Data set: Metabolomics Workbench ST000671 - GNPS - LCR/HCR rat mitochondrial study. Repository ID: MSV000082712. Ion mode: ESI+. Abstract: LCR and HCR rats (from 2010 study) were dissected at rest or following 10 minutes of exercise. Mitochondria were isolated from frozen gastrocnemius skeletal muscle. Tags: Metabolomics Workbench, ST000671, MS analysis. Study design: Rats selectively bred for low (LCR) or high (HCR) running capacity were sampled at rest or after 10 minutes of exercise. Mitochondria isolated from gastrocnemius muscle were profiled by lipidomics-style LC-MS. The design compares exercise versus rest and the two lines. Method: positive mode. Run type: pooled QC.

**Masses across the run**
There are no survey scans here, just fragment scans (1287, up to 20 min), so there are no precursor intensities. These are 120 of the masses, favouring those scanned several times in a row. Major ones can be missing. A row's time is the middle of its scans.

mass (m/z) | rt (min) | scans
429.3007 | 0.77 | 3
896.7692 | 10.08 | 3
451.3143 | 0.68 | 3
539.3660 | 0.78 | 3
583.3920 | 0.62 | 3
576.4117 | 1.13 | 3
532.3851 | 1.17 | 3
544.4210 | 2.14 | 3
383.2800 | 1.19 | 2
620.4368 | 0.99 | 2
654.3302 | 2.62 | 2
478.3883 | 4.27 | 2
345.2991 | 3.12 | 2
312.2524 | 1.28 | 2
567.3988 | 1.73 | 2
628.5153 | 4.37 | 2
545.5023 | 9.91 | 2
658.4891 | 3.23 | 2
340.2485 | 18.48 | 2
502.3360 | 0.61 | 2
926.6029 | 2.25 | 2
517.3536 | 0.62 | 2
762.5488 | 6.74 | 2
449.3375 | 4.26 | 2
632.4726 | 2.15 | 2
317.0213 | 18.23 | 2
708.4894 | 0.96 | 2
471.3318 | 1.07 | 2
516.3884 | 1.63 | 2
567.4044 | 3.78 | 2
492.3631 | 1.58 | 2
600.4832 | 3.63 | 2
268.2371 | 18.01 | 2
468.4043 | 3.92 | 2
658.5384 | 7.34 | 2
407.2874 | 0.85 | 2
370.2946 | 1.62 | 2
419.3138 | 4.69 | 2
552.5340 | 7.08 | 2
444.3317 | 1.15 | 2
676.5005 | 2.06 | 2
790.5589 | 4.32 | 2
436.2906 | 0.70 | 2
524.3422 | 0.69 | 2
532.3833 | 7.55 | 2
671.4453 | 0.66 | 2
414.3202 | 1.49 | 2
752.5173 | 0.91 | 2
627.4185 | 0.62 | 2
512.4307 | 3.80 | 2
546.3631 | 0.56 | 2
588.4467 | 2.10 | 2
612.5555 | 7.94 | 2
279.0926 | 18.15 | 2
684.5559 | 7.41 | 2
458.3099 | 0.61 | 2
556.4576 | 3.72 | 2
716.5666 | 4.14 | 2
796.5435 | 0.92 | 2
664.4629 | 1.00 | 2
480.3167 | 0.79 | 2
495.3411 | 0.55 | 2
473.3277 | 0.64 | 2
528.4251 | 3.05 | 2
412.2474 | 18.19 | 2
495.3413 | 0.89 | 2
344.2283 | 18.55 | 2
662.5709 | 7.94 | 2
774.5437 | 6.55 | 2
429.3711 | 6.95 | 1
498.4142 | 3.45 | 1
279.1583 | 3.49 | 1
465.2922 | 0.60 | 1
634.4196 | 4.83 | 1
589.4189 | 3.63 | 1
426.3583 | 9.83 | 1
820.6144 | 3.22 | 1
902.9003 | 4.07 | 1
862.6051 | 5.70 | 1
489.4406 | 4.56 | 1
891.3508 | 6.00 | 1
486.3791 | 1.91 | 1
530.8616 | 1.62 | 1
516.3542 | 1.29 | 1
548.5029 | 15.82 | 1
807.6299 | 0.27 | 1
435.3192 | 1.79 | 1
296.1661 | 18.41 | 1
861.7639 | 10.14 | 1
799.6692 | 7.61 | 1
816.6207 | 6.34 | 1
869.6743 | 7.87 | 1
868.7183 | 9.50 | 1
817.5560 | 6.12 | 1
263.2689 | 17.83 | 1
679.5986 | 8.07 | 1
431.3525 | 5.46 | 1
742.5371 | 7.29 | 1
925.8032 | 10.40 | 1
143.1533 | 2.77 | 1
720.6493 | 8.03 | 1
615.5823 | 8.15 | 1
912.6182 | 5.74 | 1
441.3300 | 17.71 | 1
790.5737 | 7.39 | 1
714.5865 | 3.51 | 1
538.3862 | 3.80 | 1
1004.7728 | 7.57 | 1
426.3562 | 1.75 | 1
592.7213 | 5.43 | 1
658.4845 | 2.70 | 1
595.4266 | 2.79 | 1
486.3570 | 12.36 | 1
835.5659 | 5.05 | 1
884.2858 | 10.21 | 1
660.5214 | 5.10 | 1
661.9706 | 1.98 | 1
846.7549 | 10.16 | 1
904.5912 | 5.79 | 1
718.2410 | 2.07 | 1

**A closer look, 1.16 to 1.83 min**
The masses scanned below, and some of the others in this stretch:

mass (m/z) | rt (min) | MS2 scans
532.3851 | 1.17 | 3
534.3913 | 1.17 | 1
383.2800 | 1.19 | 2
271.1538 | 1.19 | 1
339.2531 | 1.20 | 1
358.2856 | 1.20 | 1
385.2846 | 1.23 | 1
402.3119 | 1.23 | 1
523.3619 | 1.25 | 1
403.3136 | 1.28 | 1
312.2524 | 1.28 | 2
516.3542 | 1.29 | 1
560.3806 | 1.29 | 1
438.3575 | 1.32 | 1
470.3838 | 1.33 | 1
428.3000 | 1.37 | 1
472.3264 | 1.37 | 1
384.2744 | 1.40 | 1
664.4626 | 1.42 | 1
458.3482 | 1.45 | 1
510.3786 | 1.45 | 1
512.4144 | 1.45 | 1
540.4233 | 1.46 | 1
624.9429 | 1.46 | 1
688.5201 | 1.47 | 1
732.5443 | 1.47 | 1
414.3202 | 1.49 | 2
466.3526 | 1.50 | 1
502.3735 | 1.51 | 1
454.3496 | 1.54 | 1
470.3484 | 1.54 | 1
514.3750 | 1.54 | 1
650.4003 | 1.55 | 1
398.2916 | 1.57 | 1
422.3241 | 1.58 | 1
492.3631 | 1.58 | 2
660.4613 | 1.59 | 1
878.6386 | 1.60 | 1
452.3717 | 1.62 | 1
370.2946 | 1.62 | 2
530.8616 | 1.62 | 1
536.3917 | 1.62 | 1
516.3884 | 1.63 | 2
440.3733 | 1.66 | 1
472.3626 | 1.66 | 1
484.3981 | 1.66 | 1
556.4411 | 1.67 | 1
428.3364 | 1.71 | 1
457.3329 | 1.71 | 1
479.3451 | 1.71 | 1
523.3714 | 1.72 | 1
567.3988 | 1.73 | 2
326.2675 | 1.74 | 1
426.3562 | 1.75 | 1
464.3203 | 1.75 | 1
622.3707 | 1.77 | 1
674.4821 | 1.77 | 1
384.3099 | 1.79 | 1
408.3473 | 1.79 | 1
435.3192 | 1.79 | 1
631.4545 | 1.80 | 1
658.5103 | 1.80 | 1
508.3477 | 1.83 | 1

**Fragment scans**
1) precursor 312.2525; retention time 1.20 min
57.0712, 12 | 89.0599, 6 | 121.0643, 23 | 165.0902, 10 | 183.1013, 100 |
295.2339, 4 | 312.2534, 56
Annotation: [M+NH4]+ of C18H30O3, probably NP-40, CC(C)(C)CC(C)(C)c1ccc(OCCOCCO)cc1. Confidence 0.75.
Chance of each structure for C18H30O3 [M+NH4]+: 0.75 NP-40, CC(C)(C)CC(C)(C)c1ccc(OCCOCCO)cc1; 0.25 something else
Fragment ions: 312.2534: C18H34NO3+ (precursor); 183.1013: C10H15O3+ from *c1ccc(OCCOCCO)cc1; 165.0902: C10H13O2+; 121.0643: C8H9O+

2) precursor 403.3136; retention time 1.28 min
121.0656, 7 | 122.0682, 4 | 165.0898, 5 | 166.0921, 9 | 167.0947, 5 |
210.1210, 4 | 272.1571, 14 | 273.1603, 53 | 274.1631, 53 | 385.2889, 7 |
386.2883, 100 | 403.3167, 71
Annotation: Losses from the precursor: NH3 to 386.2883. Fragments with one fitting formula: 121.0656 C8H9O+.

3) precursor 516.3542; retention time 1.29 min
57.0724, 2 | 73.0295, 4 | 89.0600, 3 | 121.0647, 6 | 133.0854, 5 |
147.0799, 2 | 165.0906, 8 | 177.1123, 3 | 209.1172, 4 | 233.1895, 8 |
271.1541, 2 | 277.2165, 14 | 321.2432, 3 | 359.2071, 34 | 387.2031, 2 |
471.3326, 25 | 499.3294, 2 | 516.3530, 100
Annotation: Tentative composition C27H50NO8+. Confidence 0.69.
Chance of each structure for C27H46O8 [M+NH4]+: 0.17 CC(C)(C)CC(C)(C)c1ccc(OCCOCCOCCOCCOCCOCCOC=O)cc1 (in silico); 0.83 something else
Fragment ions: 516.3530: C27H50NO8+ (precursor); 499.3294: C27H47O8+; 471.3326: C26H47O7+; 387.2031: C19H31O8+; 359.2071: C18H31O7+; 321.2432: C20H33O3+; 277.2165: C18H29O2+; 271.1541: C14H23O5+; 233.1895: C16H25O+; 209.1172: C12H17O3+; 165.0906: C10H13O2+; 147.0799: C10H11O+; 121.0647: C8H9O+

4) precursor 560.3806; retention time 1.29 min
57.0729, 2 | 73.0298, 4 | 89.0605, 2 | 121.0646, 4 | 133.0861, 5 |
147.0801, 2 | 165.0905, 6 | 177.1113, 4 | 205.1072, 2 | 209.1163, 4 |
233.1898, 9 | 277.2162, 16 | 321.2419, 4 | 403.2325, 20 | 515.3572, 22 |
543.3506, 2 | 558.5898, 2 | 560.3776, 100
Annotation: C29H54NO9+; most likely C29H50O9 as [M+NH4]+. No structure assigned. Confidence 0.86.
Chance of each structure for C29H50O9 [M+NH4]+: 0.12 CC(C)(C)CC(C)(C)c1ccc(OCCOCCOCCOCCOCCOCCOCCOC=O)cc1 (in silico); 0.88 something else
Fragment ions: 560.3776: C29H54NO9+ (precursor); 543.3506: C29H51O9+; 515.3572: C28H51O8+; 403.2325: C20H35O8+; 321.2419: C20H33O3+; 277.2162: C18H29O2+; 233.1898: C16H25O+; 209.1163: C12H17O3+; 205.1072: C9H17O5+; 177.1113: C8H17O4+; 165.0905: C10H13O2+; 147.0801: C10H11O+; 133.0861: C6H13O3+; 121.0646: C8H9O+; 89.0605: C4H9O2+

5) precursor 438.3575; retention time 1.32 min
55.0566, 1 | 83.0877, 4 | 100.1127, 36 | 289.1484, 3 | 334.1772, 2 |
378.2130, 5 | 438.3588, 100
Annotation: Tentative composition C26H48NO4+. Confidence 0.61.
Fragment ions: 438.3588: C26H48NO4+ (precursor); 100.1127: C6H14N+

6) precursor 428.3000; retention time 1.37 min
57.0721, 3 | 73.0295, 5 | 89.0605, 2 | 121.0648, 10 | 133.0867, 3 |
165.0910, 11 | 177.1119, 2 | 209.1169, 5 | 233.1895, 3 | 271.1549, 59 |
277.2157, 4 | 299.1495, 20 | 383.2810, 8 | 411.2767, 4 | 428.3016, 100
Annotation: C23H42NO6+; most likely C23H38O6 as [M+NH4]+. No structure assigned. Confidence 0.91. Likely class: Benzene and substituted derivatives.
Chance of each structure for C23H38O6 [M+NH4]+: 0.19 CC(C)(C)CC(C)(C)c1ccc(OCCOCCOCCOCCOC=O)cc1 (in silico); 0.81 something else
Fragment ions: 428.3016: C23H42NO6+ (precursor); 411.2767: C23H39O6+; 383.2810: C22H39O5+; 299.1495: C15H23O6+; 277.2157: C18H29O2+; 271.1549: C14H23O5+; 233.1895: C16H25O+; 209.1169: C12H17O3+; 165.0910: C10H13O2+; 121.0648: C8H9O+

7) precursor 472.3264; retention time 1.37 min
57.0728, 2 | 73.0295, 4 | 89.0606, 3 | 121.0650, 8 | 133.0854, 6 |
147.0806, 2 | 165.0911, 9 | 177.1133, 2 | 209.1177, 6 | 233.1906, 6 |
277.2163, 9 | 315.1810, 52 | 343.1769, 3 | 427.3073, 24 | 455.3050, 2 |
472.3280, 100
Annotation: C25H46NO7+; most likely C25H42O7 as [M+NH4]+. No structure assigned. Confidence 0.90.
Chance of each structure for C25H42O7 [M+NH4]+: 0.19 CC(C)(C)CC(C)(C)c1ccc(OCCOCCOCCOCCOCCOC=O)cc1 (in silico); 0.03 CCCCCCCCOCCOCCOCCOCCOCCOc1ccc(C=O)cc1; 0.78 something else
Fragment ions: 472.3280: C25H46NO7+ (precursor); 427.3073: C24H43O6+; 343.1769: C17H27O7+; 315.1810: C16H27O6+; 277.2163: C18H29O2+; 233.1906: C16H25O+; 209.1177: C12H17O3+; 165.0911: C10H13O2+; 121.0650: C8H9O+

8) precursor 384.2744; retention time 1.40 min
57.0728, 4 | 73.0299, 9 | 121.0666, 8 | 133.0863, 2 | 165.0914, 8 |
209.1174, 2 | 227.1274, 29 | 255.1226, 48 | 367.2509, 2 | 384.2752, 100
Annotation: Ranked ion formulas (unconfirmed): C21H38NO5+ 0.84. Under C21H38NO5+: peaks explained: 255.1226 C13H19O5+, 227.1274 C12H19O4+, 165.0914 C10H13O2+. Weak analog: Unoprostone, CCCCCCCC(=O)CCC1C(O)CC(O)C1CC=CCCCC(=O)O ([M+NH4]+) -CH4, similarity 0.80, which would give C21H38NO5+.

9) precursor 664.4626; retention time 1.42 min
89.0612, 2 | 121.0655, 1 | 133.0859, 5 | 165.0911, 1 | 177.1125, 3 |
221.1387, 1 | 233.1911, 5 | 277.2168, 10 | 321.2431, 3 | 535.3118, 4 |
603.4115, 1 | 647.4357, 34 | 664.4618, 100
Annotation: C34H66NO11+; most likely C34H62O11 as [M+NH4]+. No structure assigned. Confidence 0.94. Likely class: Benzene and substituted derivatives.
Chance of each structure for C34H62O11 [M+NH4]+: 0.48 Oxtoxynol-10, CC(C)(C)CC(C)(C)c1ccc(OCCOCCOCCOCCOCCOCCOCCOCCOCCOCCO)cc1; 0.52 something else
Fragment ions: 664.4618: C34H66NO11+ (precursor); 647.4357: C34H63O11+; 603.4115: C32H59O10+; 535.3118: C26H47O11+; 321.2431: C20H33O3+; 277.2168: C18H29O2+; 233.1911: C16H25O+; 177.1125: C8H17O4+; 165.0911: C10H13O2+; 133.0859: C6H13O3+

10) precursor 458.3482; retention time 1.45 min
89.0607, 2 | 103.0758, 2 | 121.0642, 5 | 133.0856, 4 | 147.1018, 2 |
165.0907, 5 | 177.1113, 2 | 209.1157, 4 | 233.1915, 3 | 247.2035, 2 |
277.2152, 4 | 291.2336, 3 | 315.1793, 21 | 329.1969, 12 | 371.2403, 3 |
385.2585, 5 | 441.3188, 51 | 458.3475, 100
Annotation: Tentatively COCCOCCOCCOCCOCCOc1ccc(C(C)(C)CC(C)(C)C)cc1 (C25H44O6, [M+NH4]+). Confidence 0.56.
Chance of each structure for C25H44O6 [M+NH4]+: 0.56 COCCOCCOCCOCCOCCOc1ccc(C(C)(C)CC(C)(C)C)cc1; 0.04 CCCCCCC(C)(C)c1ccc(OCCOCCOCCOCCOCCO)cc1; 0.03 CCC(C)(C)CC(C)(C)c1ccc(OCCOCCOCCOCCOCCO)cc1 (in silico); 0.37 something else
Fragment ions: 458.3475: C25H48NO6+ (precursor); 441.3188: C25H45O6+; 385.2585: C21H37O6+; 329.1969: C17H29O6+; 315.1793: C16H27O6+; 233.1915: C16H25O+; 165.0907: C10H13O2+; 121.0642: C8H9O+; 103.0758: C5H11O2+

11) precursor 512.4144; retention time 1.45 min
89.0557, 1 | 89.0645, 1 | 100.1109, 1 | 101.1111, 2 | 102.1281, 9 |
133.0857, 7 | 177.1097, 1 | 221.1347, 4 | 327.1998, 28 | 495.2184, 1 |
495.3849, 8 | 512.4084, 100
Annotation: Fragments with one fitting formula: 102.1281 C6H16N+. Ranked ion formulas (unconfirmed): C30H58NO3S+ 0.11.

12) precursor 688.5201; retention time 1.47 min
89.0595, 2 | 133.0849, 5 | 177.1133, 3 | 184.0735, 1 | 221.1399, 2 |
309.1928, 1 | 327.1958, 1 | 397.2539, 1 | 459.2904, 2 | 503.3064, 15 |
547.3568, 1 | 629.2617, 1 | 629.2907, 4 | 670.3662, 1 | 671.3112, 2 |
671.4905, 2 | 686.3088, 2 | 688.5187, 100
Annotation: C34H74NO12+; most likely C34H70O12 as [M+NH4]+. No structure assigned. A better scan would help confirm this. Confidence 0.86.
Chance of each structure for C34H70O12 [M+NH4]+: 0.12 CCCCCCCCCCCCOCCOCCOCCOCCOCCOCCOCCOCCOCCOCCOCCO; 0.04 CCCCCCCCCCC(C)OCCOCCOCCOCCOCCOCCOCCOCCOCCOCCOCCO (in silico); 0.84 something else
Fragment ions: 688.5187: C34H74NO12+ (precursor); 671.4905: C34H71O12+; 503.3064: C22H47O12+; 327.1958: C21H27O3+; 309.1928: C14H29O7+; 221.1399: C10H21O5+; 177.1133: C8H17O4+; 89.0595: C4H9O2+

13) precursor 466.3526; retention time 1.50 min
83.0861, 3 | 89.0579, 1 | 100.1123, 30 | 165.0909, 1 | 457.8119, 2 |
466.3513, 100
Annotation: Ranked ion formulas (unconfirmed): C27H48NO5+ 0.74. Top candidate: [M+H]+ of C27H47NO5. Under C27H48NO5+: fragment formulas: 100.1123 C6H14N+, 83.0861 C6H11+.

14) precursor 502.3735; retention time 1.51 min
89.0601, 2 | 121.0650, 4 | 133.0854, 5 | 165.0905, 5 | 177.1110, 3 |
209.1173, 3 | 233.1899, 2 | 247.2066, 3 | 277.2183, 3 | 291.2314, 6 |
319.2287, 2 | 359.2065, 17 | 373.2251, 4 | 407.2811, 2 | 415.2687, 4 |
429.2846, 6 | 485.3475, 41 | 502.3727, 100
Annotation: C27H52NO7+; most likely C27H48O7 as [M+NH4]+. No structure assigned. Confidence 0.88. Likely class: Benzene and substituted derivatives.
Chance of each structure for C27H48O7 [M+NH4]+: 0.13 CCCCCCC(C)(C)c1ccc(OCCOCCOCCOCCOCCOCCO)cc1; 0.12 CCCCCCCCCc1ccc(OCCOCCOCCOCCOCCOCCO)cc1; 0.75 something else
Fragment ions: 502.3727: C27H52NO7+ (precursor); 485.3475: C27H49O7+; 429.2846: C23H41O7+; 415.2687: C22H39O7+; 407.2811: C24H39O5+; 359.2065: C18H31O7+; 247.2066: C17H27O+; 233.1899: C16H25O+; 209.1173: C12H17O3+; 165.0905: C10H13O2+; 121.0650: C8H9O+

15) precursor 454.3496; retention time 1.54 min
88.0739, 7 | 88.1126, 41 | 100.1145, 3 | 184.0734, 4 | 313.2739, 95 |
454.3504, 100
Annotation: Fragments with one fitting formula: 88.1126 C5H14N+. Ranked ion formulas (unconfirmed): C26H48NO5+ 0.12.

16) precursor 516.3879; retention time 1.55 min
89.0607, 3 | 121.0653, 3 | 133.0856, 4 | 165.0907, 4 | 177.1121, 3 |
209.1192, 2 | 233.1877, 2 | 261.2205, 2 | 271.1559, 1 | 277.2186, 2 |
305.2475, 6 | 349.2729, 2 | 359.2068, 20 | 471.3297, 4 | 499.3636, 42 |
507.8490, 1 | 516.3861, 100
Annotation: C28H54NO7+; most likely C28H50O7 as [M+NH4]+. No structure assigned. Confidence 0.94. Likely class: Benzene and substituted derivatives.
Chance of each structure for C28H50O7 [M+NH4]+: 0.08 CCCCCCCCCCc1ccc(OCCOCCOCCOCCOCCOCCO)cc1; 0.03 CCCCCCCC(C)(C)c1ccc(OCCOCCOCCOCCOCCOCCO)cc1 (in silico); 0.89 something else
Fragment ions: 516.3861: C28H54NO7+ (precursor); 499.3636: C28H51O7+; 471.3297: C26H47O7+; 359.2068: C18H31O7+; 261.2205: C18H29O+; 165.0907: C10H13O2+; 121.0653: C8H9O+

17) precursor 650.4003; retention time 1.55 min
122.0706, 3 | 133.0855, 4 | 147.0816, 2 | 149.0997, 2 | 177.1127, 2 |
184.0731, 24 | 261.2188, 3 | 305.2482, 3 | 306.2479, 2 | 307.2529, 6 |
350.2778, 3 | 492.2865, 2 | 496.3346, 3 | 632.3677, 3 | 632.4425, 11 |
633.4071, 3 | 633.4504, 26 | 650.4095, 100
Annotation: Fragments with one fitting formula: 122.0706 C6H8N3+.

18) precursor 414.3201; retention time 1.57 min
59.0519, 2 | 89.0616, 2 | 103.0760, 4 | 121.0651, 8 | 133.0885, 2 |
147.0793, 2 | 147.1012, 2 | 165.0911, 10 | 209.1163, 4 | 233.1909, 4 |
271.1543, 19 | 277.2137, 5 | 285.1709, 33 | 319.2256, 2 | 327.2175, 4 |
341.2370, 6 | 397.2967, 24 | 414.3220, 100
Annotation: The ion is C23H44NO5+. Confidence 0.95. Likely class: Benzene and substituted derivatives.
Fragment ions: 414.3220: C23H44NO5+ (precursor); 397.2967: C23H41O5+; 327.2175: C18H31O5+; 319.2256: C20H31O3+; 285.1709: C15H25O5+; 271.1543: C14H23O5+; 209.1163: C12H17O3+; 165.0911: C10H13O2+; 147.1012: C7H15O3+; 121.0651: C8H9O+; 103.0760: C5H11O2+

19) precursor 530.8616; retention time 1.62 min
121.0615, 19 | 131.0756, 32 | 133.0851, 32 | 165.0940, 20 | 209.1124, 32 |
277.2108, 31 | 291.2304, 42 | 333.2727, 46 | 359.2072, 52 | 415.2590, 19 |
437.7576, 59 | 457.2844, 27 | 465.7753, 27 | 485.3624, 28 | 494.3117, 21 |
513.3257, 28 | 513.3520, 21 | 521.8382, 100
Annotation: Not annotated.

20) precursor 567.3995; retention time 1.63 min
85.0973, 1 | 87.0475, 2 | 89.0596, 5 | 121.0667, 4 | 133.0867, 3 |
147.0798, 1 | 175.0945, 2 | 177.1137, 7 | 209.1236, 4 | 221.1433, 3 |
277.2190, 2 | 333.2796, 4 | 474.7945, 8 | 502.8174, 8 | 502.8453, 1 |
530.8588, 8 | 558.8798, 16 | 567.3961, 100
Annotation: Fragments with one fitting formula: 133.0867 C6H13O3+, 89.0596 C4H9O2+.

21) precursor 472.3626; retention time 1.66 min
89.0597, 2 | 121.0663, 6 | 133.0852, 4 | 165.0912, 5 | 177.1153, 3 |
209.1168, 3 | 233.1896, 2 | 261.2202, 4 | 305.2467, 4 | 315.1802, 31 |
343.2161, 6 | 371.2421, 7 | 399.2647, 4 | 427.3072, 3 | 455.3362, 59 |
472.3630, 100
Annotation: C26H50NO6+; most likely C26H46O6 as [M+NH4]+. No structure assigned. Confidence 0.96.
Fragment ions: 472.3630: C26H50NO6+ (precursor); 455.3362: C26H47O6+; 427.3072: C24H43O6+; 371.2421: C20H35O6+; 315.1802: C16H27O6+; 209.1168: C12H17O3+; 165.0912: C10H13O2+

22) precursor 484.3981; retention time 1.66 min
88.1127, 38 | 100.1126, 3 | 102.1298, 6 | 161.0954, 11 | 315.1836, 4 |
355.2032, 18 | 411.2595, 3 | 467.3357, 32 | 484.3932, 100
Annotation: Fragments with one fitting formula: 100.1126 C6H14N+, 88.1127 C5H14N+.

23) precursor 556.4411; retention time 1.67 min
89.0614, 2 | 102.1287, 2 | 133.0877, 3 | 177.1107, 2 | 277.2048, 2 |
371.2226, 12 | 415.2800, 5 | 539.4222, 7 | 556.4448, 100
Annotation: The ion is C28H62NO9+. A better scan would help confirm this.

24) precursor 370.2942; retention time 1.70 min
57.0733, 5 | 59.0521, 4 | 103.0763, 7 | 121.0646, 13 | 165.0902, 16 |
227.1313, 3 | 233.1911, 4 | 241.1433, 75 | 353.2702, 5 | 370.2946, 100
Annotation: [M+NH4]+ of C21H36O4, probably COCCOCCOCCOc1ccc(C(C)(C)CC(C)(C)C)cc1. Confidence 0.74.
Chance of each structure for C21H36O4 [M+NH4]+: 0.74 COCCOCCOCCOc1ccc(C(C)(C)CC(C)(C)C)cc1; 0.26 something else
Fragment ions: 370.2946: C21H40NO4+ (precursor); 353.2702: C21H37O4+; 241.1433: C13H21O4+ from *c1ccc(OCCOCCOCCOC)cc1; 165.0902: C10H13O2+; 121.0646: C8H9O+; 103.0763: C5H11O2+ from *CCOCCOC

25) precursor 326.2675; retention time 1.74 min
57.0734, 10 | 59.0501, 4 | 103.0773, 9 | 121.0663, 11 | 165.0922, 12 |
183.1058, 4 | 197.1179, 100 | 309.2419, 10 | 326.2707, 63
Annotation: Losses from the precursor: NH3 to 309.2419. Ranked ion formulas (unconfirmed): C19H36NO3+ 0.80. Top candidate: [M+H]+ of C19H35NO3. Under C19H36NO3+: fragments: 309.2419 C19H33O3+, 197.1179 C11H17O3+.

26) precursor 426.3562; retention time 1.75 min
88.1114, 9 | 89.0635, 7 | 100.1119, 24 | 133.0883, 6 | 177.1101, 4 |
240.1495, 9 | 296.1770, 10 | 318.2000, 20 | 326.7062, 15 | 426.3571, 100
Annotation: Fragments with one fitting formula: 100.1119 C6H14N+, 88.1114 C5H14N+.

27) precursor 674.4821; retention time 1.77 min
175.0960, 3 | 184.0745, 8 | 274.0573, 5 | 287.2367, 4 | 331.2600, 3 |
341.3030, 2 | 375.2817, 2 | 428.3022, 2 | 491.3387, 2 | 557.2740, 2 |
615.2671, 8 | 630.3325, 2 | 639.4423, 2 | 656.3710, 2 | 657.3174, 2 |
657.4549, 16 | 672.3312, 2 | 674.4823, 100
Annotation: Losses from the precursor: NH3 to 657.4549.

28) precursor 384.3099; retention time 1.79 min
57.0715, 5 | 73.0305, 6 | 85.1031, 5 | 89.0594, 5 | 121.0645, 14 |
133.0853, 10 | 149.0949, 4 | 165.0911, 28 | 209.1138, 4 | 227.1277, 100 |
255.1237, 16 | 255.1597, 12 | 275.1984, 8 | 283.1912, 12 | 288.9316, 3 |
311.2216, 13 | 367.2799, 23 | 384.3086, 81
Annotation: C22H42NO4+; most likely C22H38O4 as [M+NH4]+. No structure assigned. Confidence 0.81.
Fragment ions: 384.3086: C22H42NO4+ (precursor); 311.2216: C18H31O4+; 283.1912: C16H27O4+; 255.1597: C14H23O4+; 227.1277: C12H19O4+; 165.0911: C10H13O2+; 121.0645: C8H9O+

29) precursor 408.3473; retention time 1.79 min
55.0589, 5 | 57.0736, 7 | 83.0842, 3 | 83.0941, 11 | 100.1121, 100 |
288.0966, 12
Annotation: Fragments with one fitting formula: 100.1121 C6H14N+. Ranked ion formulas (unconfirmed): C25H46NO3+ 0.15.

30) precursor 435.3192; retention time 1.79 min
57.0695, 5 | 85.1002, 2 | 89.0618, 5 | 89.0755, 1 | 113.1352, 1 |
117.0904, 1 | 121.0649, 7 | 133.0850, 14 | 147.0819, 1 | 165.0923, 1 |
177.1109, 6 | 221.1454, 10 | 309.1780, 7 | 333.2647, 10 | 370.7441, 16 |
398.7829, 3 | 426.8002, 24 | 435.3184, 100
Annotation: Fragments with one fitting formula: 85.1002 C6H13+, 57.0695 C4H9+.

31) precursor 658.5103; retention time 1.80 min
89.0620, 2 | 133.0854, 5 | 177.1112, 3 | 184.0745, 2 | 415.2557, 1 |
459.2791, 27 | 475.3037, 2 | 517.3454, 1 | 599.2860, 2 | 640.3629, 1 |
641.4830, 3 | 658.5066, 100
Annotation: Tentative composition C33H72NO11+. Confidence 0.71.
Chance of each structure for C33H68O11 [M+NH4]+: 0.28 CCCCCCCCCCCC(C)OCCOCCOCCOCCOCCOCCOCCOCCOCCOCCO; 0.10 C13-Alcohol-10-ethoxylate, CCCCCCCCCCCCCOCCOCCOCCOCCOCCOCCOCCOCCOCCOCCO; 0.62 something else
Fragment ions: 658.5066: C33H72NO11+ (precursor); 641.4830: C33H69O11+; 459.2791: C20H43O11+; 415.2557: C18H39O10+; 177.1112: C8H17O4+; 133.0854: C6H13O3+

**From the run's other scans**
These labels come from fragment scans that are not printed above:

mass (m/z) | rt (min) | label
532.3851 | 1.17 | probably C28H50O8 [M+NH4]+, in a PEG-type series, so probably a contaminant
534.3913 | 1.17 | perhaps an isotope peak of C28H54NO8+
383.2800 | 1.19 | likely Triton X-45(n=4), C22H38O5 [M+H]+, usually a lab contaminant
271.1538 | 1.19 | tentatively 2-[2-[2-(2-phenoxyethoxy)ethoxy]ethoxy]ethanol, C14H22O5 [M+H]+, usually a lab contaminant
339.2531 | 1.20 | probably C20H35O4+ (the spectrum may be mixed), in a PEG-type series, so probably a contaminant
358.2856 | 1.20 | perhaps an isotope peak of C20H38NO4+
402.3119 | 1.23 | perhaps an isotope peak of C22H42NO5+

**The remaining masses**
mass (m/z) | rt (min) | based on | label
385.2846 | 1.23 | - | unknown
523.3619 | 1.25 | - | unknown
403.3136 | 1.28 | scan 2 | unknown
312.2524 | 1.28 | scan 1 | likely NP-40, C18H30O3 [M+NH4]+, usually a lab contaminant
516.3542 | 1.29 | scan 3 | tentatively C27H50NO8+, in a PEG-type series, so probably a contaminant
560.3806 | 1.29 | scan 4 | probably C29H50O9 [M+NH4]+, in a PEG-type series, so probably a contaminant
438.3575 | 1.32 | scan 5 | tentatively C26H48NO4+
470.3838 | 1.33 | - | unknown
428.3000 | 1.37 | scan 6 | probably C23H38O6 [M+NH4]+, in a PEG-type series, so probably a contaminant
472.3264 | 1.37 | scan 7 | probably C25H42O7 [M+NH4]+, in a PEG-type series, so probably a contaminant
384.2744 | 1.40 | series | likely a PEG-type polymer or detergent, in a series with steps of C2H4O
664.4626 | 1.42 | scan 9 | probably C34H62O11 [M+NH4]+, in a PEG-type series, so probably a contaminant
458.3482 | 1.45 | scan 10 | tentatively COCCOCCOCCOCCOCCOc1ccc(C(C)(C)CC(C)(C)C)cc1, C25H44O6 [M+NH4]+, usually a lab contaminant
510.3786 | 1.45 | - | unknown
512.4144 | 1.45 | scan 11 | unknown
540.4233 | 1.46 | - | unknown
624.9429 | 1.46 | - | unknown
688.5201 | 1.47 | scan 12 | probably C34H70O12 [M+NH4]+
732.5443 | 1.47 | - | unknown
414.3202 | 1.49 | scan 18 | C23H44NO5+, in a PEG-type series, so probably a contaminant
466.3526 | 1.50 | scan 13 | unknown
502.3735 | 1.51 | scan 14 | probably C27H48O7 [M+NH4]+, in a PEG-type series, so probably a contaminant
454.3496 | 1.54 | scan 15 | unknown
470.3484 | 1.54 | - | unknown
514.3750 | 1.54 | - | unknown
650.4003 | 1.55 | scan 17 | unknown
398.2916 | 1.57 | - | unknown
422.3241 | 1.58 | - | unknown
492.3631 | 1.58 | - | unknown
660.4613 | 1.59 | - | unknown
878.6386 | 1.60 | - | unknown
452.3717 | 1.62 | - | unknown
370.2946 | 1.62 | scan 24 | likely COCCOCCOCCOc1ccc(C(C)(C)CC(C)(C)C)cc1, C21H36O4 [M+NH4]+, usually a lab contaminant
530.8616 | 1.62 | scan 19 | unknown
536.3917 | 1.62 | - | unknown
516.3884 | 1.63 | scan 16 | probably C28H50O7 [M+NH4]+
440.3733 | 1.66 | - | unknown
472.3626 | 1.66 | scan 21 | probably C26H46O6 [M+NH4]+
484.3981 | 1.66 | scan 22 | unknown
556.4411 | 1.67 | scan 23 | probably C28H62NO9+
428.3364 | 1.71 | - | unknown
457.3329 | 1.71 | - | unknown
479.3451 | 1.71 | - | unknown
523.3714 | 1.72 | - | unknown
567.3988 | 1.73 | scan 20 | unknown
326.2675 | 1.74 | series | likely a PEG-type polymer or detergent, in a series with steps of C2H4O
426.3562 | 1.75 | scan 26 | unknown
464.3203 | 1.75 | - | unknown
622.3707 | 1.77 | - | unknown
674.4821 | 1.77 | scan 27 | unknown
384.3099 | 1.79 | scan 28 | probably C22H38O4 [M+NH4]+
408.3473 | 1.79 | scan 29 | unknown
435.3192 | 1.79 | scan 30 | unknown
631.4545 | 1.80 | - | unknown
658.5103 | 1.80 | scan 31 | tentatively C33H72NO11+
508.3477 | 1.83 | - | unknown